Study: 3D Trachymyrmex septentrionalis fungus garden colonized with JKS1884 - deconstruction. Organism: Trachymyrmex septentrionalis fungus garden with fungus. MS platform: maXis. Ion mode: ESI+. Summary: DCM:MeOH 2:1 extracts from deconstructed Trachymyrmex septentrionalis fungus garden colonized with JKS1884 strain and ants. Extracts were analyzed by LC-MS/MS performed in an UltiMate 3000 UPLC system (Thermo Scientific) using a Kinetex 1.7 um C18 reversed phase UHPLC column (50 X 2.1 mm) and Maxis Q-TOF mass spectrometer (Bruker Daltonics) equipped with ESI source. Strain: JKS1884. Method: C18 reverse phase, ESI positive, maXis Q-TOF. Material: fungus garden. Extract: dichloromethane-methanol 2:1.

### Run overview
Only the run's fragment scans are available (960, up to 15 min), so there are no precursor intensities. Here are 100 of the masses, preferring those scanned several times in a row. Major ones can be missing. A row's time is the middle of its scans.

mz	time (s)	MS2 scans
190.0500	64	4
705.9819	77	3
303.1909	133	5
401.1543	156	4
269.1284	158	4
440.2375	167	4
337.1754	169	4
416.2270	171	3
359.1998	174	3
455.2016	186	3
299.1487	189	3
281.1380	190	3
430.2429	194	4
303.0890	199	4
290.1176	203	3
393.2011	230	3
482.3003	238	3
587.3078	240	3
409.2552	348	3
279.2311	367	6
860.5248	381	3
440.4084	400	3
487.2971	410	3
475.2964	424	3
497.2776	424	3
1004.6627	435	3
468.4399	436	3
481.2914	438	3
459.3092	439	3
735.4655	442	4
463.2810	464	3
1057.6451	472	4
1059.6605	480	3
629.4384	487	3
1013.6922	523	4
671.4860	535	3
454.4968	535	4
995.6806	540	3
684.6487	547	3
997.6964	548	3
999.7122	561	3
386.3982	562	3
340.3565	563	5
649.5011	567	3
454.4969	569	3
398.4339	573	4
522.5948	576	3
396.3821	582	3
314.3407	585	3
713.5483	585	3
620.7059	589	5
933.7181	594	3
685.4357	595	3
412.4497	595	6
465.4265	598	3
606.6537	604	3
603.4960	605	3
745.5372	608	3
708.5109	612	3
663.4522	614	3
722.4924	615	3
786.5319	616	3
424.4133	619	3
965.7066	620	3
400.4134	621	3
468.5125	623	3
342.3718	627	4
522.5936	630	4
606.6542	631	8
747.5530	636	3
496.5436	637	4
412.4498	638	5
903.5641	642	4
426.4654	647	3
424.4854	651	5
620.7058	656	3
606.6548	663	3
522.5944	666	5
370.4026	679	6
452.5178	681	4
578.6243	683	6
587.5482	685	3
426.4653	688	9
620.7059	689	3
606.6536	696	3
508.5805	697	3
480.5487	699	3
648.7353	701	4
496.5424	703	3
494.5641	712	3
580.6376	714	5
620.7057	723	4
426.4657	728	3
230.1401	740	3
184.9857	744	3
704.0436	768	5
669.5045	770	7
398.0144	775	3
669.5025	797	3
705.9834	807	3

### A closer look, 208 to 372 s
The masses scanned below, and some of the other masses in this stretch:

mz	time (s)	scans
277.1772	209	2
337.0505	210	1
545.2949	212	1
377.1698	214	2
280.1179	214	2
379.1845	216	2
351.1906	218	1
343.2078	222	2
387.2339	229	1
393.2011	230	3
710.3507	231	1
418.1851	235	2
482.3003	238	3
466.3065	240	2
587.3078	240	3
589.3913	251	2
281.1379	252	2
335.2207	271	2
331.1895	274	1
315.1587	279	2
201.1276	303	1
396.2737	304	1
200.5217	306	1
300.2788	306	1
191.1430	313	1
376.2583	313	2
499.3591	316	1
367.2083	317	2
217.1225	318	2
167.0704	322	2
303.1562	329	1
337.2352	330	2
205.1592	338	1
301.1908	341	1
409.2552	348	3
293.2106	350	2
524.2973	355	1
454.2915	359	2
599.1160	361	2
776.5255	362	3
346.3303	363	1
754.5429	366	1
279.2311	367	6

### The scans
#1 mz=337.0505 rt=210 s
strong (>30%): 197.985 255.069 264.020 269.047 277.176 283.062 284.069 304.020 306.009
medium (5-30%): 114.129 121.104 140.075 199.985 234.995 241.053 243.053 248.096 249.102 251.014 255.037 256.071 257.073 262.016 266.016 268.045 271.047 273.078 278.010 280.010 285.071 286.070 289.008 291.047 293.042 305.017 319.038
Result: Mass differences fit CH5N to 306.009, CH2O2 to 291.047.

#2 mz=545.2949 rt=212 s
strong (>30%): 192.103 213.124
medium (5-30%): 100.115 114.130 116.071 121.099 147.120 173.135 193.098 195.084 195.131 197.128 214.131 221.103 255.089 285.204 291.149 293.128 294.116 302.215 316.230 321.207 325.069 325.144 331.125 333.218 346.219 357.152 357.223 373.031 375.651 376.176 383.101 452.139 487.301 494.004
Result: Ion C28H41N4O7+, likely [M+H]+ of C28H40N4O7; structure open. A better scan would help confirm this.
Peaks: m/z 116.071 C5H10NO2+; m/z 192.103 C11H14NO2+; m/z 193.098 C10H13N2O2+; m/z 197.128 C10H17N2O2+; m/z 213.124 C10H17N2O3+; m/z 255.089 C13H11N4O2+; m/z 291.149 C19H19N2O+; m/z 293.128 C18H17N2O2+; m/z 325.144 C20H21O4+; m/z 331.125 C12H19N4O7+; m/z 333.218 C19H29N2O3+; m/z 346.219 C24H28NO+; m/z 357.223 C26H29O+; m/z 376.176 C20H26NO6+

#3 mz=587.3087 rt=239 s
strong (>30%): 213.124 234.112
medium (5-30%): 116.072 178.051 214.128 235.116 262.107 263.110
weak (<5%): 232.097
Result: Best ion formula, uncertain: C30H43N4O8+. Another ion of the same compound would help confirm this.
Peaks: m/z 213.124 C10H17N2O3+; m/z 234.112 C13H16NO3+; m/z 262.107 C14H16NO4+

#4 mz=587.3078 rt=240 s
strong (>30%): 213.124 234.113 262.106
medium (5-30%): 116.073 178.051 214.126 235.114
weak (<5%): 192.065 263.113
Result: Best ion formula, uncertain: C30H43N4O8+. Another ion of the same compound would help confirm this.
Peaks: m/z 213.124 C10H17N2O3+; m/z 234.113 C13H16NO3+

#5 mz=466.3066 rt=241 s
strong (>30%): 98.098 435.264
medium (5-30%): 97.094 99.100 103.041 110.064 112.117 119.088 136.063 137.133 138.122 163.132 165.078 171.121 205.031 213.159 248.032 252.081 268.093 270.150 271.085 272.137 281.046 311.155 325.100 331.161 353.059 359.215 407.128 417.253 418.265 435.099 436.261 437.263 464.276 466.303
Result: Ion C28H40N3O3+, likely [M+H]+ of C28H39N3O3; structure open. A better scan would help confirm this.
Structure candidates for C28H39N3O3 [M+H]+, most likely first: 0.37 Deoxycitrinadin B, CNC12CN3C(C)CCCC3CC1C(C)(C)C1(C2)C(=O)Nc2c(C(=O)C3OC3(C)C)cccc21; 0.03 CNC12CN3C(C)CC(O)CC3CC1(O)C(C)(C)C1(C2)C(=O)Nc2c(C#CC(C)C)cccc21; 0.60 not listed
Peaks: m/z 137.133 C10H17+; m/z 213.159 C11H21N2O2+; m/z 252.081 C19H10N+; m/z 270.150 C17H20NO2+; m/z 417.253 C27H33N2O2+; m/z 435.264 C27H35N2O3+ loss of CH5N; m/z 436.261 C26H34N3O3+ loss of C2H6; m/z 466.303 C28H40N3O3+ precursor

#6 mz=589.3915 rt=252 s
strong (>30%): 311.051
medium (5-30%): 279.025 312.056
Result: Ion formula C27H53N6O8+; adduct and structure open. A better scan would help confirm this.

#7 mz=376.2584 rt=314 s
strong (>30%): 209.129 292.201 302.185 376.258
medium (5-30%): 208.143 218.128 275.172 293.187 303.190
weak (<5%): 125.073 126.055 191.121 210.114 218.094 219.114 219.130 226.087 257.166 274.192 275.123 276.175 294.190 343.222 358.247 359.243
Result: Ion formula C21H34N3O3+; adduct and structure open. Class: Benzene and substituted derivatives.
Peaks: m/z 126.055 C6H8NO2+; m/z 209.129 C11H17N2O2+; m/z 210.114 C11H16NO3+; m/z 218.128 C12H16N3O+; m/z 219.114 C12H15N2O2+; m/z 274.192 C16H24N3O+; m/z 292.201 C16H26N3O2+ loss of C5H8O; m/z 293.187 C16H25N2O3+ loss of C5H9N; m/z 376.258 C21H34N3O3+ precursor

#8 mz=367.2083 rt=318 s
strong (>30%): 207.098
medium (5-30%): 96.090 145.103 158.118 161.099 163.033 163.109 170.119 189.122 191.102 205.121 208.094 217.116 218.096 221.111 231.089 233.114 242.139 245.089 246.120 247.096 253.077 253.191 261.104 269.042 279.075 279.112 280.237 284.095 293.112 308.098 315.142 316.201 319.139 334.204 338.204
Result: Best ion formula, uncertain: C18H32NaO6+. A better scan would help confirm this.

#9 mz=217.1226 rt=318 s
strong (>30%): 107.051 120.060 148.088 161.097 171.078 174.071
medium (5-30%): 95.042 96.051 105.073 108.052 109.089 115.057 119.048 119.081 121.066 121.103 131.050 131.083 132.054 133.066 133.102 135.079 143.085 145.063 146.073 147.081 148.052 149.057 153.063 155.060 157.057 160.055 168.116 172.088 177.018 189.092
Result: Best ion formula, uncertain: C14H17O2+. Much of the strong signal is not assigned to this ion.

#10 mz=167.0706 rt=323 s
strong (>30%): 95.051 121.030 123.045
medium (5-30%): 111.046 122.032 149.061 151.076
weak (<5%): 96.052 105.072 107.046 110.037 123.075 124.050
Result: Best ion formula, uncertain: C9H11O3+.

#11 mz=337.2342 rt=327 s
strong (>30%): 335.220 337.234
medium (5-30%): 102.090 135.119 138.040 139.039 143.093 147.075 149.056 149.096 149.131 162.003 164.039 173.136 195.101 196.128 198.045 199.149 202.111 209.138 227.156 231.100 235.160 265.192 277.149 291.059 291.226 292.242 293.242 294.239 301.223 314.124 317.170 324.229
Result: Best ion formula, uncertain: C18H34NaO4+.

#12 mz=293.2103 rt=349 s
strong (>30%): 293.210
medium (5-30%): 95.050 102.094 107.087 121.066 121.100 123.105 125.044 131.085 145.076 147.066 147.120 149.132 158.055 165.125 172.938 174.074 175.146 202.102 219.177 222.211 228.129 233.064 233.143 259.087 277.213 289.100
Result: Ion formula C18H29O3+; adduct and structure open. A better scan would help confirm this.

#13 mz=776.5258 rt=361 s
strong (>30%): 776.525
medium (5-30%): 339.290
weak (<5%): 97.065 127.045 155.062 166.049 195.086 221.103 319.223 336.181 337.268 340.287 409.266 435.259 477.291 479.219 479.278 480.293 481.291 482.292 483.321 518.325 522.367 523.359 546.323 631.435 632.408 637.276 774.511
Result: Ion C38H71N7NaO8+, likely [M+Na]+ of C38H71N7O8; structure open. Another ion of the same compound would help confirm this.
Peaks: m/z 339.290 C21H39O3+; m/z 479.278 C25H39N2O7+; m/z 776.525 C38H71N7NaO8+ precursor

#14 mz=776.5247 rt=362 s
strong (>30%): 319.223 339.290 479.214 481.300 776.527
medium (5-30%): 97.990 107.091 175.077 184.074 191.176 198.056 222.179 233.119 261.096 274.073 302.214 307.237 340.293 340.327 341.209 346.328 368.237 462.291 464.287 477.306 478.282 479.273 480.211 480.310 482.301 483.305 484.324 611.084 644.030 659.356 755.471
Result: Ion C38H71N7NaO8+, likely [M+Na]+ of C38H71N7O8; structure open. Another ion of the same compound would help confirm this.
Peaks: m/z 175.077 C11H11O2+; m/z 198.056 C12H8NO2+; m/z 339.290 C21H39O3+; m/z 346.328 C16H40N7O+; m/z 478.282 C26H40NO7+; m/z 479.214 C20H32N4NaO8+; m/z 776.527 C38H71N7NaO8+ precursor

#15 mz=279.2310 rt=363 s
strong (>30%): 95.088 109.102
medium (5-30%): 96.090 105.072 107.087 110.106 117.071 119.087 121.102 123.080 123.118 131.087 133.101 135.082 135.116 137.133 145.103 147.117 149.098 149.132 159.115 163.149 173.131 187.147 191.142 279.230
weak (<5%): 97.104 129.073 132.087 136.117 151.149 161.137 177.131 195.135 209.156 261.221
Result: Ion formula C18H31O2+; adduct and structure open. A better scan would help confirm this. Much of the strong signal is not assigned to this ion.

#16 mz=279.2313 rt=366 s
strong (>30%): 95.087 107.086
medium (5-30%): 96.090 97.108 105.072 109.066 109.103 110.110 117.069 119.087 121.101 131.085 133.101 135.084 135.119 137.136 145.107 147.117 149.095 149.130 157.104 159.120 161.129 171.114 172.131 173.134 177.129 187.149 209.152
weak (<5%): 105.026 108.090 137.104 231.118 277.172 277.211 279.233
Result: Ion formula C18H31O2+; adduct and structure open. A better scan would help confirm this. Much of the strong signal is not assigned to this ion.

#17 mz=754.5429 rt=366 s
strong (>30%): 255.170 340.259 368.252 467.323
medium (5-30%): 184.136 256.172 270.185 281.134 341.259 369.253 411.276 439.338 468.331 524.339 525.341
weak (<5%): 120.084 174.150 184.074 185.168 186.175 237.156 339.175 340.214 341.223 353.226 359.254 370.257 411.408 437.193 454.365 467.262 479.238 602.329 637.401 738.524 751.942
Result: Elutes with scan 13, and the two masses fit one molecule, C38H71N7O8, as [M+Na]+ there and [M+H]+ here. Tentatively Hypocrin NPDG C, CCCCCCCC(=O)NC(C)(C)C(=O)NCC(=O)NC(CC(C)C)C(=O)NC(C)(C)C(=O)NCC(=O)NC(C(=O)NC(CO)CC(C)C)C(C)CC or a related isomer (C38H71N7O8, [M+H]+).
Peaks: m/z 255.170 C13H23N2O3+; m/z 270.185 C18H24NO+; m/z 340.259 C18H34N3O3+; m/z 341.259 C22H33N2O+; m/z 353.226 C27H29+; m/z 368.252 C14H34N5O6+; m/z 467.323 C24H43N4O5+; m/z 524.339 C21H46N7O8+

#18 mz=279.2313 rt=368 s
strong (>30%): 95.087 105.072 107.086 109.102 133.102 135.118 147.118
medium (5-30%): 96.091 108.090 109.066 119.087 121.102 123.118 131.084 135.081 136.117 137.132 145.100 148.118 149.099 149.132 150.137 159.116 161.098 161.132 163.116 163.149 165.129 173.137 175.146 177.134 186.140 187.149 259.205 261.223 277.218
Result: Ion formula C18H31O2+; adduct and structure open. A better scan would help confirm this.

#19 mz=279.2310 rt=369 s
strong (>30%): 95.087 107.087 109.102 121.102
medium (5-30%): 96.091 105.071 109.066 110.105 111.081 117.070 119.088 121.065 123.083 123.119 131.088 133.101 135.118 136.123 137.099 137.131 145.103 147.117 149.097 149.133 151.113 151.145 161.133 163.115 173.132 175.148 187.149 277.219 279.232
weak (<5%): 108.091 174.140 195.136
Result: Ion formula C18H31O2+; adduct and structure open. A better scan would help confirm this.
Peaks: m/z 95.087 C7H11+; m/z 105.071 C8H9+; m/z 109.102 C8H13+; m/z 111.081 C7H11O+; m/z 117.070 C9H9+; m/z 121.065 C8H9O+; m/z 133.101 C10H13+; m/z 135.118 C10H15+; m/z 147.117 C11H15+; m/z 149.097 C10H13O+; m/z 149.133 C11H17+; m/z 151.113 C10H15O+; m/z 161.133 C12H17+; m/z 175.148 C13H19+; m/z 279.232 C18H31O2+ precursor

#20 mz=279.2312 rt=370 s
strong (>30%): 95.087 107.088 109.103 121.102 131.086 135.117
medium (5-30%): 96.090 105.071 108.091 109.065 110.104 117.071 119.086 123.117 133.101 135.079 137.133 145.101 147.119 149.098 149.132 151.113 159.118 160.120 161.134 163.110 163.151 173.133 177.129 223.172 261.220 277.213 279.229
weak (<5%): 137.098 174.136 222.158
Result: Ion formula C18H31O2+; adduct and structure open. A better scan would help confirm this.

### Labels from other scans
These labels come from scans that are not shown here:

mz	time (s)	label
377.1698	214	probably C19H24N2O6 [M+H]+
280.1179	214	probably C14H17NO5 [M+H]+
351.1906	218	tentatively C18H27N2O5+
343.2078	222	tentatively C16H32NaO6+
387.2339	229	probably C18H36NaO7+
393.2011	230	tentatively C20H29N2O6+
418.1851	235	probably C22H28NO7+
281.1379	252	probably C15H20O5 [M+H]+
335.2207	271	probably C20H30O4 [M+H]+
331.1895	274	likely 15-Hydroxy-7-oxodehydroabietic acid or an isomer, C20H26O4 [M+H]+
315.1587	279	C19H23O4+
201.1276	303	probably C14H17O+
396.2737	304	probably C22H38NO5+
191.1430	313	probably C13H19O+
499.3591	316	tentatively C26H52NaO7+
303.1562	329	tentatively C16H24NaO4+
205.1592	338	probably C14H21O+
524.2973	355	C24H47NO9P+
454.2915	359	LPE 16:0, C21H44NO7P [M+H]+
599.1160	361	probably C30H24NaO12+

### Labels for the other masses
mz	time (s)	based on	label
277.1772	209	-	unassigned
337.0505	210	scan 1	unassigned
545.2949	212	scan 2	probably C28H40N4O7 [M+H]+
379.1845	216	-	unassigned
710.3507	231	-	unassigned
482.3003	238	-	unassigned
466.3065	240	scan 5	probably C28H39N3O3 [M+H]+
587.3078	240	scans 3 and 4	tentatively C30H43N4O8+
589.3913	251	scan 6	probably C27H53N6O8+
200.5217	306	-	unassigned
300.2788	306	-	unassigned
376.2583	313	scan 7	C21H34N3O3+
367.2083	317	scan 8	tentatively C18H32NaO6+
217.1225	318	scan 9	tentatively C14H17O2+ (the spectrum may be mixed)
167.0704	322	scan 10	tentatively C9H11O3+
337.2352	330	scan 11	tentatively C18H34NaO4+
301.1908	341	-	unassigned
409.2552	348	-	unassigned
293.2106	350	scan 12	probably C18H29O3+
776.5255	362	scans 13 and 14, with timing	probably [M+Na]+ of the molecule that gives 754.5429 (tentatively Hypocrin NPDG C or an isomer)
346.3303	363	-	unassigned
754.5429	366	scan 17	tentatively Hypocrin NPDG C or an isomer, C38H71N7O8 [M+H]+
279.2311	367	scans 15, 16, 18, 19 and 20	probably C18H31O2+ (the spectrum may be mixed)

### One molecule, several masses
- At 366 s, 2 masses probably come from one molecule, tentatively Hypocrin NPDG C or an isomer (C38H71N7O8): 754.5429 [M+H]+ and 776.5255 [M+Na]+.